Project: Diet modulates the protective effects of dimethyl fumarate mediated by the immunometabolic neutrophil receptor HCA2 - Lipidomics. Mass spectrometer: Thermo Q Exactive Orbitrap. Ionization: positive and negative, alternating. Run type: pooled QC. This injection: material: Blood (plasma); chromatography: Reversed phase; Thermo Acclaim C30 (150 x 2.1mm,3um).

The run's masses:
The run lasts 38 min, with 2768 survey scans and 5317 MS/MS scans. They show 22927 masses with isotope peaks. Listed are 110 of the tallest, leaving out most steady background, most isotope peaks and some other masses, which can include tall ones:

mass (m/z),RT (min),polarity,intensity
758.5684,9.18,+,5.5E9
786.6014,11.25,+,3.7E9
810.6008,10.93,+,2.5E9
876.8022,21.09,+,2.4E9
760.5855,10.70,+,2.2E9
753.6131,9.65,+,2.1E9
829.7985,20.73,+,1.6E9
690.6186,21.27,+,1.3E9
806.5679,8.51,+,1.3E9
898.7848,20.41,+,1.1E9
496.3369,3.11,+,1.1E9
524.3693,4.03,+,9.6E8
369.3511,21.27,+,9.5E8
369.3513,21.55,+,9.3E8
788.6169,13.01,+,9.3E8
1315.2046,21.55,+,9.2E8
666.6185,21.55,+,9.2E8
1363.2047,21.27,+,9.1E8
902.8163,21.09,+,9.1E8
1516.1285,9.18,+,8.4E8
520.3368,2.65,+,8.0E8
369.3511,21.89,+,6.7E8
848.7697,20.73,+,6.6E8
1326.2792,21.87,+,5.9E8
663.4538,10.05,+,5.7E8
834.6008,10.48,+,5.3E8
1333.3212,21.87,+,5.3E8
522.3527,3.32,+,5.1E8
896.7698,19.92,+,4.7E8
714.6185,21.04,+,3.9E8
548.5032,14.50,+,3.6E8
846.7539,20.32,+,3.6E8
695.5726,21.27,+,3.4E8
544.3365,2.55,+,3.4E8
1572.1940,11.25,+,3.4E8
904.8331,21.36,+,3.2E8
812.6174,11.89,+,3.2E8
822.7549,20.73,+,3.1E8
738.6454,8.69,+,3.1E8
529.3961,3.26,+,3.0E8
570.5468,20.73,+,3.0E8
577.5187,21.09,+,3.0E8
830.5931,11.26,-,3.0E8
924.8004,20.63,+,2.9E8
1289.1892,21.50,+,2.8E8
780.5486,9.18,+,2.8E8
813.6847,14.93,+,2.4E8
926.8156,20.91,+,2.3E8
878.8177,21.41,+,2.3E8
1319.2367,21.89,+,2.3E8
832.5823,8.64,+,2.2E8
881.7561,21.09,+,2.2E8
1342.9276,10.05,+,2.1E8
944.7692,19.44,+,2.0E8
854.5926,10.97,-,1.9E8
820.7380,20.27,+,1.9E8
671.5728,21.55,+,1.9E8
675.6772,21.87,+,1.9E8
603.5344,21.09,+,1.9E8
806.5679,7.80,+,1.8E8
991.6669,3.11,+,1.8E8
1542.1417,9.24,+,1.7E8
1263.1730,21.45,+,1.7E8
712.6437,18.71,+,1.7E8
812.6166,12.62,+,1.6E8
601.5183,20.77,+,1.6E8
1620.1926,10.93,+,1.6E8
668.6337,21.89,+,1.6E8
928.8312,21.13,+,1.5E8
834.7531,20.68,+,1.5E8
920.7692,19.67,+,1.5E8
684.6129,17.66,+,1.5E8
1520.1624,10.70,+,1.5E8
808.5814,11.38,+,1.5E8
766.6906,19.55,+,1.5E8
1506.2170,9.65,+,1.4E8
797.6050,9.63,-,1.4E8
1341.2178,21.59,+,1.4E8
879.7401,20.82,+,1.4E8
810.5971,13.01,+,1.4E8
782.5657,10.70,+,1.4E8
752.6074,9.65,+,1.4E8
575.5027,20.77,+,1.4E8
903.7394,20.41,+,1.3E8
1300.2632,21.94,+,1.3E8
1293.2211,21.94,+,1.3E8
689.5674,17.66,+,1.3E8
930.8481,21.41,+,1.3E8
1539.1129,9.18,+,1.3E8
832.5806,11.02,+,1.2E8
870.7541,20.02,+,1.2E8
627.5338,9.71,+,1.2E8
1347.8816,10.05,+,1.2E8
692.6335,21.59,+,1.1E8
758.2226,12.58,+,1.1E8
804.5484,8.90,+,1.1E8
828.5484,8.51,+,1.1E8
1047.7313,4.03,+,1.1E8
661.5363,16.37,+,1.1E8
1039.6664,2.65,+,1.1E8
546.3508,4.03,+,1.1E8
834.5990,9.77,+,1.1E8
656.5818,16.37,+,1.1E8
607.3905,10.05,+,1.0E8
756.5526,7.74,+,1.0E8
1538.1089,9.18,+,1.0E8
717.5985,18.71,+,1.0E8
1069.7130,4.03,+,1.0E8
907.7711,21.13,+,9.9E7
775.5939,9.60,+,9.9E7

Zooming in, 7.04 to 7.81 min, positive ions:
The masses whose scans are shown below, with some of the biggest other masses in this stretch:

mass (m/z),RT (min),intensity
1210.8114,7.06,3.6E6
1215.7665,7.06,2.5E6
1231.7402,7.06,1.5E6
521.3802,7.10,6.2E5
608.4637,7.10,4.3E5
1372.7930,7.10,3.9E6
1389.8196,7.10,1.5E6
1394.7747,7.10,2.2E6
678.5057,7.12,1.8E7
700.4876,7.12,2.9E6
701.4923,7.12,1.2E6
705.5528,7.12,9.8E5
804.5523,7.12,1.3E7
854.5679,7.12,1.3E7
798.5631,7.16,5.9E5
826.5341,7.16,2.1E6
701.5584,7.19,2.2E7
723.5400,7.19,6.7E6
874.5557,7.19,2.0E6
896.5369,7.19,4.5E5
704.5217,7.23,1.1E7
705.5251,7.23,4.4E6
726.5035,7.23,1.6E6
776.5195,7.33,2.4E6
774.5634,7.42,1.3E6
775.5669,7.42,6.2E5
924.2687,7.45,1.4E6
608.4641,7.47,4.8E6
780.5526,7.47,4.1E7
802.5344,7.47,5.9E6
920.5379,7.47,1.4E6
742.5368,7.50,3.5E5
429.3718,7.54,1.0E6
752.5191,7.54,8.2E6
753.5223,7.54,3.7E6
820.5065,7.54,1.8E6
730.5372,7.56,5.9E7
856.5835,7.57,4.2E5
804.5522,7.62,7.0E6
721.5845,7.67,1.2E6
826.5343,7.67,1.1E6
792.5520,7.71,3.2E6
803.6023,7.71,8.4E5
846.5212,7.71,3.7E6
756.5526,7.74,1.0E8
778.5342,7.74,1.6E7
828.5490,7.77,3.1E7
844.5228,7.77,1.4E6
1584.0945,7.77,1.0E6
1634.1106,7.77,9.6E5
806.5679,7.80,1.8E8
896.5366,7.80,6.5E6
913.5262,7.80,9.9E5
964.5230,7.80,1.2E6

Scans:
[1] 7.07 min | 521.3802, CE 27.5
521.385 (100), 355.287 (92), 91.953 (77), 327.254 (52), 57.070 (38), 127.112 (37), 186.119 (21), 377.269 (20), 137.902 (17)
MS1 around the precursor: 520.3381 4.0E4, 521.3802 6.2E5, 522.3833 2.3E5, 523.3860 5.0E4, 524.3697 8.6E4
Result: Likely formula C29H54O6 ([M+Na]+, ion C29H54NaO6+). Estimated probability 0.98.
Fragment ions:
m/z 57.070 C4H9+
m/z 127.112 C8H15O+
m/z 355.287 C21H39O4+
m/z 377.269 C21H38NaO4+
m/z 521.385 C29H54NaO6+ precursor

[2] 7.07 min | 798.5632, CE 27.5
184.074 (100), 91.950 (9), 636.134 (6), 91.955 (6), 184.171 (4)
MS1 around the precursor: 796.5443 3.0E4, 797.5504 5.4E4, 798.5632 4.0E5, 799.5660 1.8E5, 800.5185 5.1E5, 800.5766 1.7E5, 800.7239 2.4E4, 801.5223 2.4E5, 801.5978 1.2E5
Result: Likely the lipid PC 36:4;O (C44H80NO9P, [M+H]+). Estimated probability 0.82.
Fragment ions:
m/z 184.074 C5H15NO4P+

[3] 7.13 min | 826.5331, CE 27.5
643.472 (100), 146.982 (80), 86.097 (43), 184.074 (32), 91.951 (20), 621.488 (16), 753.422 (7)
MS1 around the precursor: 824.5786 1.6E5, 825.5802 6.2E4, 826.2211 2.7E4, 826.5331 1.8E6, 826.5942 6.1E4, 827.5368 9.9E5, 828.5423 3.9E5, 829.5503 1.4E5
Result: Likely formula C46H78NO8P ([M+Na]+, ion C46H78NNaO8P+). Estimated probability 0.87. Likely class: Glycerophospholipids.
Fragment ions:
m/z 86.097 C5H12N+
m/z 146.982 C2H5NaO4P+

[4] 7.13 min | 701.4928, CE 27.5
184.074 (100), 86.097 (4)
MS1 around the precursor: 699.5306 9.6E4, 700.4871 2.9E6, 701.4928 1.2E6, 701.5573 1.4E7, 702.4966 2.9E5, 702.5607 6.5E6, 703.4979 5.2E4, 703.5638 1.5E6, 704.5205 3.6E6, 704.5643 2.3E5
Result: Tentative composition C36H72NNaO8P+. What was isolated is the M+1 isotope of that ion. Estimated probability 0.84. The spectrum may be mixed.

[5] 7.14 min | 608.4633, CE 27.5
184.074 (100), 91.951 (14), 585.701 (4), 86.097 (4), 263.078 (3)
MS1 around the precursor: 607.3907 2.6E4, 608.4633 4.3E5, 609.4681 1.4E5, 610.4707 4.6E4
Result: Tentatively the lipid PC O-24:0 (C32H66NO7P, [M+H]+). Another ion of the same compound would help confirm this. Estimated probability 0.67.
Fragment ions:
m/z 184.074 C5H15NO4P+

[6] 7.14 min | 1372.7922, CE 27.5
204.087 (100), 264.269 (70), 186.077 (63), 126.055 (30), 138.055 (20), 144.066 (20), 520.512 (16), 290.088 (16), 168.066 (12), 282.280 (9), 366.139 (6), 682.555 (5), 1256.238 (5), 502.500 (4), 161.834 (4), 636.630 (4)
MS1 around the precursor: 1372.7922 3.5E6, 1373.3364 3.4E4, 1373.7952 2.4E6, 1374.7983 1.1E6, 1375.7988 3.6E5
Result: [M+H]+ of C65H117N3O27; a weak lead is CCCCCCCCCCCCCC=CC(O)C(COC1OC(CO)C(OC2OC(CO)C(OC3OC(CO)C(O)C(O)C3NC(C)=O)C(OC3(C(=O)O)CC(O)C(NC(=O)CO)C(C(O)C(O)CO)O3)C2O)C(O)C1O)NC(=O)CCCCCCCCCCCCCCC or something close to it. Estimated probability 0.52.
Fragment ions:
m/z 126.055 C6H8NO2+
m/z 138.055 C7H8NO2+
m/z 144.066 C6H10NO3+
m/z 168.066 C8H10NO3+
m/z 186.077 C8H12NO4+
m/z 204.087 C8H14NO5+
m/z 264.269 C18H34N+
m/z 282.280 C18H36NO+
m/z 290.088 C11H16NO8+
m/z 502.500 C34H64NO+
Structure candidates for C65H117N3O27 [M+H]+, most likely first:
CCCCCCCCCCCCCC=CC(O)C(COC1OC(CO)C(OC2OC(CO)C(OC3OC(CO)C(O)C(O)C3NC(C)=O)C(OC3(C(=O)O)CC(O)C(NC(=O)CO)C(C(O)C(O)CO)O3)C2O)C(O)C1O)NC(=O)CCCCCCCCCCCCCCC: 38%
other: 62%

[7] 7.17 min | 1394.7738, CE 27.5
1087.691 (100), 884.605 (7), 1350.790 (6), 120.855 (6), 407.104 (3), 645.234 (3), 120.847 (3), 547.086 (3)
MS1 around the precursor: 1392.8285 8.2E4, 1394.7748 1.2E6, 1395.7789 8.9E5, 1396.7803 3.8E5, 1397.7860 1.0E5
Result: Comes out with scan 6, and the two masses fit one molecule, C65H117N3O27, as [M+H]+ there and [M+Na]+ here. [M+Na]+ of C65H117N3O27; a weak lead is CCCCCCCCCCCCCC=CC(O)C(COC1OC(CO)C(OC2OC(CO)C(OC3OC(CO)C(O)C(O)C3NC(C)=O)C(OC3(C(=O)O)CC(O)C(NC(=O)CO)C(C(O)C(O)CO)O3)C2O)C(O)C1O)NC(=O)CCCCCCCCCCCCCCC or something close to it. Estimated probability 0.51.
Fragment ions:
m/z 1350.790 C64H117N3NaO25+ (CO2 lost)
Structure candidates for C65H117N3O27 [M+Na]+, most likely first:
CCCCCCCCCCCCCC=CC(O)C(COC1OC(CO)C(OC2OC(CO)C(OC3OC(CO)C(O)C(O)C3NC(C)=O)C(OC3(C(=O)O)CC(O)C(NC(=O)CO)C(C(O)C(O)CO)O3)C2O)C(O)C1O)NC(=O)CCCCCCCCCCCCCCC: 30%
other: 70%

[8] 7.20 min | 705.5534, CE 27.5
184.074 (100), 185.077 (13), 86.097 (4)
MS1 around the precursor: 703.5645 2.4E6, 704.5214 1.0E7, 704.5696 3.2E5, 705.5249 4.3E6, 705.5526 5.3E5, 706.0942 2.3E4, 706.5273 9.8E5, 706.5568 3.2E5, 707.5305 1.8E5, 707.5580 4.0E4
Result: Likely formula C38H77N2O7P ([M+H]+, ion C38H78N2O7P+). Estimated probability 0.74. The spectrum may be mixed.
Fragment ions:
m/z 86.097 C5H12N+
m/z 184.074 C5H15NO4P+

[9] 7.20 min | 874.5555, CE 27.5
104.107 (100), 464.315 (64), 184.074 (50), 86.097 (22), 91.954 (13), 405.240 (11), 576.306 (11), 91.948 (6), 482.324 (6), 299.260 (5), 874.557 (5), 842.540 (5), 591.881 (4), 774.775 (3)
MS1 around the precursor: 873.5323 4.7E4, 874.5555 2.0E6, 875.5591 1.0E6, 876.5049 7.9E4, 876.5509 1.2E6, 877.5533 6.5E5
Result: Not annotated.

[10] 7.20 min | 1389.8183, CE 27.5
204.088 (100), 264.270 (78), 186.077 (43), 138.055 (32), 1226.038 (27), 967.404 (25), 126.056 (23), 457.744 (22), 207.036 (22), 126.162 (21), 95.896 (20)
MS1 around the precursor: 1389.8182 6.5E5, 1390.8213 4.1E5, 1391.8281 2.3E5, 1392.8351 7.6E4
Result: Comes out with scan 6, and together they fit one molecule, C65H117N3O27, as [M+H]+ there and [M+NH4]+ here. So this ion is probably C65H121N4O27+.
Fragment ions:
m/z 126.056 C6H8NO2+
m/z 138.055 C7H8NO2+
m/z 186.077 C8H12NO4+
m/z 204.088 C8H14NO5+
m/z 207.036 C4H7N4O6+
m/z 264.270 C18H34N+
m/z 967.404 C38H67N2O26+
Structure candidates for C65H117N3O27 [M+NH4]+, most likely first:
CCCCCCCCCCCCCC=CC(O)C(COC1OC(CO)C(OC2OC(CO)C(OC3OC(CO)C(O)C(O)C3NC(C)=O)C(OC3(C(=O)O)CC(O)C(NC(=O)CO)C(C(O)C(O)CO)O3)C2O)C(O)C1O)NC(=O)CCCCCCCCCCCCCCC: 16%
other: 84%

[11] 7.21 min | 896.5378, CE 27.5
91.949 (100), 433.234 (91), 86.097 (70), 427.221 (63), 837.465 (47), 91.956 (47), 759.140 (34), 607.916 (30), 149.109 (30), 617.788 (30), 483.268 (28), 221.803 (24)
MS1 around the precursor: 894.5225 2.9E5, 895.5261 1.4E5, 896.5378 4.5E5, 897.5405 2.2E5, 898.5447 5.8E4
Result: Neutral losses: C3H9N to 837.465.

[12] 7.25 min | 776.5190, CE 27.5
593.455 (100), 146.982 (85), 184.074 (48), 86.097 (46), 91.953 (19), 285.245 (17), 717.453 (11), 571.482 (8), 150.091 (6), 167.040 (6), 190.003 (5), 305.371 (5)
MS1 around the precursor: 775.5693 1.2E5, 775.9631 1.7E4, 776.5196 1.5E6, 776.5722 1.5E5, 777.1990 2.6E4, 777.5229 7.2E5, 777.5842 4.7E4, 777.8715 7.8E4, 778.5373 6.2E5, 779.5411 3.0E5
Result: Tentatively the lipid PC 34:4 (C42H76NO8P, [M+Na]+). Estimated probability 0.51.
Fragment ions:
m/z 86.097 C5H12N+
m/z 146.982 C2H5NaO4P+
m/z 150.091 C9H12NO+
m/z 285.245 C17H33O3+
m/z 571.482 C32H69NaO4P+
m/z 717.453 C39H67NaO8P+ (C3H9N lost)

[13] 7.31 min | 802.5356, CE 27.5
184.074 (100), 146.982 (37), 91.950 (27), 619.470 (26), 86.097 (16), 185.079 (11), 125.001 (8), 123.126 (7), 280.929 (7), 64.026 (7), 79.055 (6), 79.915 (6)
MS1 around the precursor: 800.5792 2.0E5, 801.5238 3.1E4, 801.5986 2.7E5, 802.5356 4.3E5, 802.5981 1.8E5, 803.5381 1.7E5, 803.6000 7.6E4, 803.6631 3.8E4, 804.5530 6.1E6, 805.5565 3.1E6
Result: Tentative composition C44H78NNaO8P+. Estimated probability 0.87. Likely class: Glycerophospholipids.
Fragment ions:
m/z 79.055 C6H7+
m/z 86.097 C5H12N+
m/z 146.982 C2H5NaO4P+

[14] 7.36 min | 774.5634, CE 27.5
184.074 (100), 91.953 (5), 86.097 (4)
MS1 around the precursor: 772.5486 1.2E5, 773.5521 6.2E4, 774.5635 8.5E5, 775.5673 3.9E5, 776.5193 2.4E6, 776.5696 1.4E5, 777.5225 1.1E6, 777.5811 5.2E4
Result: Likely formula C42H80NO9P ([M+H]+, ion C42H81NO9P+). Estimated probability 0.81.
Fragment ions:
m/z 86.097 C5H12N+
m/z 184.074 C5H15NO4P+

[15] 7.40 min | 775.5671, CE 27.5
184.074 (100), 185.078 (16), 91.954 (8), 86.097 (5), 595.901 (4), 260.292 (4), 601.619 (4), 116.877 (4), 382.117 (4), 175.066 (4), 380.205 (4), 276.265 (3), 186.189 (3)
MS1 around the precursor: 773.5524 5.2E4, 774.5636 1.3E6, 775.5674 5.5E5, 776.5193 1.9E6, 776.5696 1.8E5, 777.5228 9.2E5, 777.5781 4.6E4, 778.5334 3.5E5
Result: Likely the lipid PC 34:2;O (C42H80NO9P, [M+H]+). What was isolated is the M+1 isotope of that ion. Estimated probability 0.75.

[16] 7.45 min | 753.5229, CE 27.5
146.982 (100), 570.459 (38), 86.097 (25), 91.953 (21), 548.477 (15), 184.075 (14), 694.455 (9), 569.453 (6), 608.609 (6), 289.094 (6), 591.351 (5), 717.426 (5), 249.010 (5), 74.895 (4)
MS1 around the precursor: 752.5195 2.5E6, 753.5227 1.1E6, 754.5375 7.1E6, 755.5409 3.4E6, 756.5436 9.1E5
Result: Likely the lipid PC 32:2 (C40H76NO8P, [M+Na]+). What was isolated is the M+1 isotope of that ion. Estimated probability 0.72.

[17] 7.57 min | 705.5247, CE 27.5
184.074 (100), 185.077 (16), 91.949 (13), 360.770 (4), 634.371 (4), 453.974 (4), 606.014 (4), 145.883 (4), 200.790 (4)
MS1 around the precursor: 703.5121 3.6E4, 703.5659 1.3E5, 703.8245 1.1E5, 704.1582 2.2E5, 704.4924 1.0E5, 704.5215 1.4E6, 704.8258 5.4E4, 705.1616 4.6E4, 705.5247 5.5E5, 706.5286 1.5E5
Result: Likely the lipid PC 30:1 (C38H74NO8P, [M+H]+). What was isolated is the M+1 isotope of that ion. Estimated probability 0.85.

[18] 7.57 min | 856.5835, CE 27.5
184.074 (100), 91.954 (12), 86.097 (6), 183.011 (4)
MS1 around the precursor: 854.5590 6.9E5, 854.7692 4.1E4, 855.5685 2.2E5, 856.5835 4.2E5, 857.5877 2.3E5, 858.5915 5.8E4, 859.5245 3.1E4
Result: Likely the lipid PC 42:9 (C50H82NO8P, [M+H]+). Estimated probability 0.84.
Fragment ions:
m/z 86.097 C5H12N+
m/z 184.074 C5H15NO4P+

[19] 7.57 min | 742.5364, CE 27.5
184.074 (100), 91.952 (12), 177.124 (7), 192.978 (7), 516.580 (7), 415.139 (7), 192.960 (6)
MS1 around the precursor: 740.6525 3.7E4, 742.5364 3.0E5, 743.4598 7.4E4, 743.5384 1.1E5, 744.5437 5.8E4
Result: Tentative composition C41H77NO8P+. Estimated probability 0.81. Likely class: Glycerophospholipids.
Fragment ions:
m/z 184.074 C5H15NO4P+

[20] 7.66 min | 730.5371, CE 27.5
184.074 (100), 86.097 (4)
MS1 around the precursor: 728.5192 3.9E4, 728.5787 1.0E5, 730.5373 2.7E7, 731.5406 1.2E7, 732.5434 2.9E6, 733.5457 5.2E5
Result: Ion formula C40H77NO8P+; adduct and structure open. Estimated probability 1.00.
Fragment ions:
m/z 184.074 C5H15NO4P+

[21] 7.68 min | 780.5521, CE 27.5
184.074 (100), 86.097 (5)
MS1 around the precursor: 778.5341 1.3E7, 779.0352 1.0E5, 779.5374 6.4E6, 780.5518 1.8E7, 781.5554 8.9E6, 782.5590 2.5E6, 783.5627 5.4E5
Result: Likely formula C44H78NO8P ([M+H]+, ion C44H79NO8P+). Estimated probability 1.00.
Fragment ions:
m/z 86.097 C5H12N+
m/z 184.074 C5H15NO4P+

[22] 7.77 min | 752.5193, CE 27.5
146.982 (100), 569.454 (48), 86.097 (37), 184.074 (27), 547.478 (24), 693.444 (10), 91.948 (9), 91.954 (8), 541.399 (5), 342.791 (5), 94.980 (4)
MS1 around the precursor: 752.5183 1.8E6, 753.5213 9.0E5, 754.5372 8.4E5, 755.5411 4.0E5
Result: Likely formula C40H76NO8P ([M+Na]+, ion C40H76NNaO8P+). Estimated probability 0.95.
Fragment ions:
m/z 86.097 C5H12N+
m/z 146.982 C2H5NaO4P+
m/z 693.444 C37H67NaO8P+ (C3H9N lost)

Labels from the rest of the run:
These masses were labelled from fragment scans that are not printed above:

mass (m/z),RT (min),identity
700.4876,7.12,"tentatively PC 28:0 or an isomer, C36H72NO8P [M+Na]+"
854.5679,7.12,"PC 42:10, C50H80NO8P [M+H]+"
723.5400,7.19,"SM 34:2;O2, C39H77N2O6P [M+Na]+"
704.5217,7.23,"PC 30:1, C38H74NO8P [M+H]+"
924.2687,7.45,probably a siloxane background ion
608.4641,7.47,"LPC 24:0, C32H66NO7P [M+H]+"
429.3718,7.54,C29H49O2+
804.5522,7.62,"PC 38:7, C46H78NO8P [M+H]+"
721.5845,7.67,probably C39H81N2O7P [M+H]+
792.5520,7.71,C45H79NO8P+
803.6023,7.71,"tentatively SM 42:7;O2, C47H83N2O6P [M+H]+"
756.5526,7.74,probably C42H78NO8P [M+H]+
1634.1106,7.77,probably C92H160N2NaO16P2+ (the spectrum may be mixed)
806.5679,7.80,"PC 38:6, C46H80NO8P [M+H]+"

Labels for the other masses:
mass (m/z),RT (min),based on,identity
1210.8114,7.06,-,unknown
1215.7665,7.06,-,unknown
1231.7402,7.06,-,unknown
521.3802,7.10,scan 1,probably C29H54O6 [M+Na]+
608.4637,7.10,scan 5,"tentatively PC O-24:0, C32H66NO7P [M+H]+"
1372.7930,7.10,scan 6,"tentatively CCCCCCCCCCCCCC=CC(O)C(COC1OC(CO)C(OC2OC(CO)C(OC3OC(CO)C(O)C(O)C3NC(C)=O)C(OC3(C(=O)O)CC(O)C(NC(=O)CO)C(C(O)C(O)CO)O3)C2O)C(O)C1O)NC(=O)CCCCCCCCCCCCCCC or an isomer, C65H117N3O27 [M+H]+"
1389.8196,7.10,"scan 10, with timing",probably [M+NH4]+ of the molecule that gives 1372.7930 (C65H117N3O27)
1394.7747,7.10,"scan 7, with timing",probably [M+Na]+ of the molecule that gives 1372.7930 (C65H117N3O27)
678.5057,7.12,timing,probably [M+H]+ of the molecule that gives 700.4876 (tentatively PC 28:0 or an isomer)
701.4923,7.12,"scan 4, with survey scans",probably an isotope peak of 700.4876
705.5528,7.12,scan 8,probably C38H77N2O7P [M+H]+ (the spectrum may be mixed)
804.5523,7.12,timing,probably [M+H]+ of the molecule that gives 826.5341 (C46H78NO8P)
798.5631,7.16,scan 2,"likely PC 36:4;O, C44H80NO9P [M+H]+"
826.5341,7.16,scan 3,probably C46H78NO8P [M+Na]+
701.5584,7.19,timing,probably [M+H]+ of the molecule that gives 723.5400 (SM 34:2;O2)
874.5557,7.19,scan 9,unknown
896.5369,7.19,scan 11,unknown
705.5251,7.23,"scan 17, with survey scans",probably an isotope peak of 704.5217
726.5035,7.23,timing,probably [M+Na]+ of the molecule that gives 704.5217 (PC 30:1)
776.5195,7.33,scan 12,"tentatively PC 34:4, C42H76NO8P [M+Na]+"
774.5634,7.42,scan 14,probably C42H80NO9P [M+H]+
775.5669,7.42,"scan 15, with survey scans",probably an isotope peak of 774.5634
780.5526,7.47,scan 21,probably C44H78NO8P [M+H]+
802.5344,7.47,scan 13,tentatively C44H78NNaO8P+
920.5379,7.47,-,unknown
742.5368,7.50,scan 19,tentatively C41H77NO8P+
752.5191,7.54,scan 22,probably C40H76NO8P [M+Na]+
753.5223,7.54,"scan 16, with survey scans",probably an isotope peak of 752.5191
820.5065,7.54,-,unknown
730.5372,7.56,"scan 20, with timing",probably [M+H]+ of the molecule that gives 752.5191 (C40H76NO8P)
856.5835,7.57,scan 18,"likely PC 42:9, C50H82NO8P [M+H]+"
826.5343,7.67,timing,probably [M+Na]+ of the molecule that gives 804.5522 (PC 38:7)
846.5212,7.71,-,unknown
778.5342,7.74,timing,probably [M+Na]+ of the molecule that gives 756.5526 (C42H78NO8P)
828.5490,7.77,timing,probably [M+Na]+ of the molecule that gives 806.5679 (PC 38:6)
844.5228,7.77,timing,probably [M+K]+ of the molecule that gives 806.5679 (PC 38:6)
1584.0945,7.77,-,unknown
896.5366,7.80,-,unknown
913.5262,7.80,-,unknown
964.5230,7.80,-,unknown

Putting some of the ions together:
- At 7.10 min, 3 masses probably come from one molecule, tentatively CCCCCCCCCCCCCC=CC(O)C(COC1OC(CO)C(OC2OC(CO)C(OC3OC(CO)C(O)C(O)C3NC(C)=O)C(OC3(C(=O)O)CC(O)C(NC(=O)CO)C(C(O)C(O)CO)O3)C2O)C(O)C1O)NC(=O)CCCCCCCCCCCCCCC or an isomer (C65H117N3O27): 1372.7930 [M+H]+, 1394.7747 [M+Na]+ and 1389.8196 [M+NH4]+.
- At 7.12 min, 2 masses probably come from one molecule, tentatively PC 28:0 or an isomer (C36H72NO8P): 700.4876 [M+Na]+ and 678.5057 [M+H]+.
- At 7.16 min, 2 masses probably come from one molecule, C46H78NO8P: 826.5341 [M+Na]+ and 804.5523 [M+H]+.
- At 7.19 min, 2 masses probably come from one molecule, SM 34:2;O2 (C39H77N2O6P): 723.5400 [M+Na]+ and 701.5584 [M+H]+.
- At 7.23 min, 2 masses probably come from one molecule, PC 30:1 (C38H74NO8P): 704.5217 [M+H]+ and 726.5035 [M+Na]+.
- At 7.54 min, 2 masses probably come from one molecule, C40H76NO8P: 752.5191 [M+Na]+ and 730.5372 [M+H]+.
- At 7.62 min, 2 masses probably come from one molecule, PC 38:7 (C46H78NO8P): 804.5522 [M+H]+ and 826.5343 [M+Na]+.
- At 7.74 min, 2 masses probably come from one molecule, C42H78NO8P: 756.5526 [M+H]+ and 778.5342 [M+Na]+.
- At 7.80 min, 3 masses probably come from one molecule, PC 38:6 (C46H80NO8P): 806.5679 [M+H]+, 828.5490 [M+Na]+ and 844.5228 [M+K]+.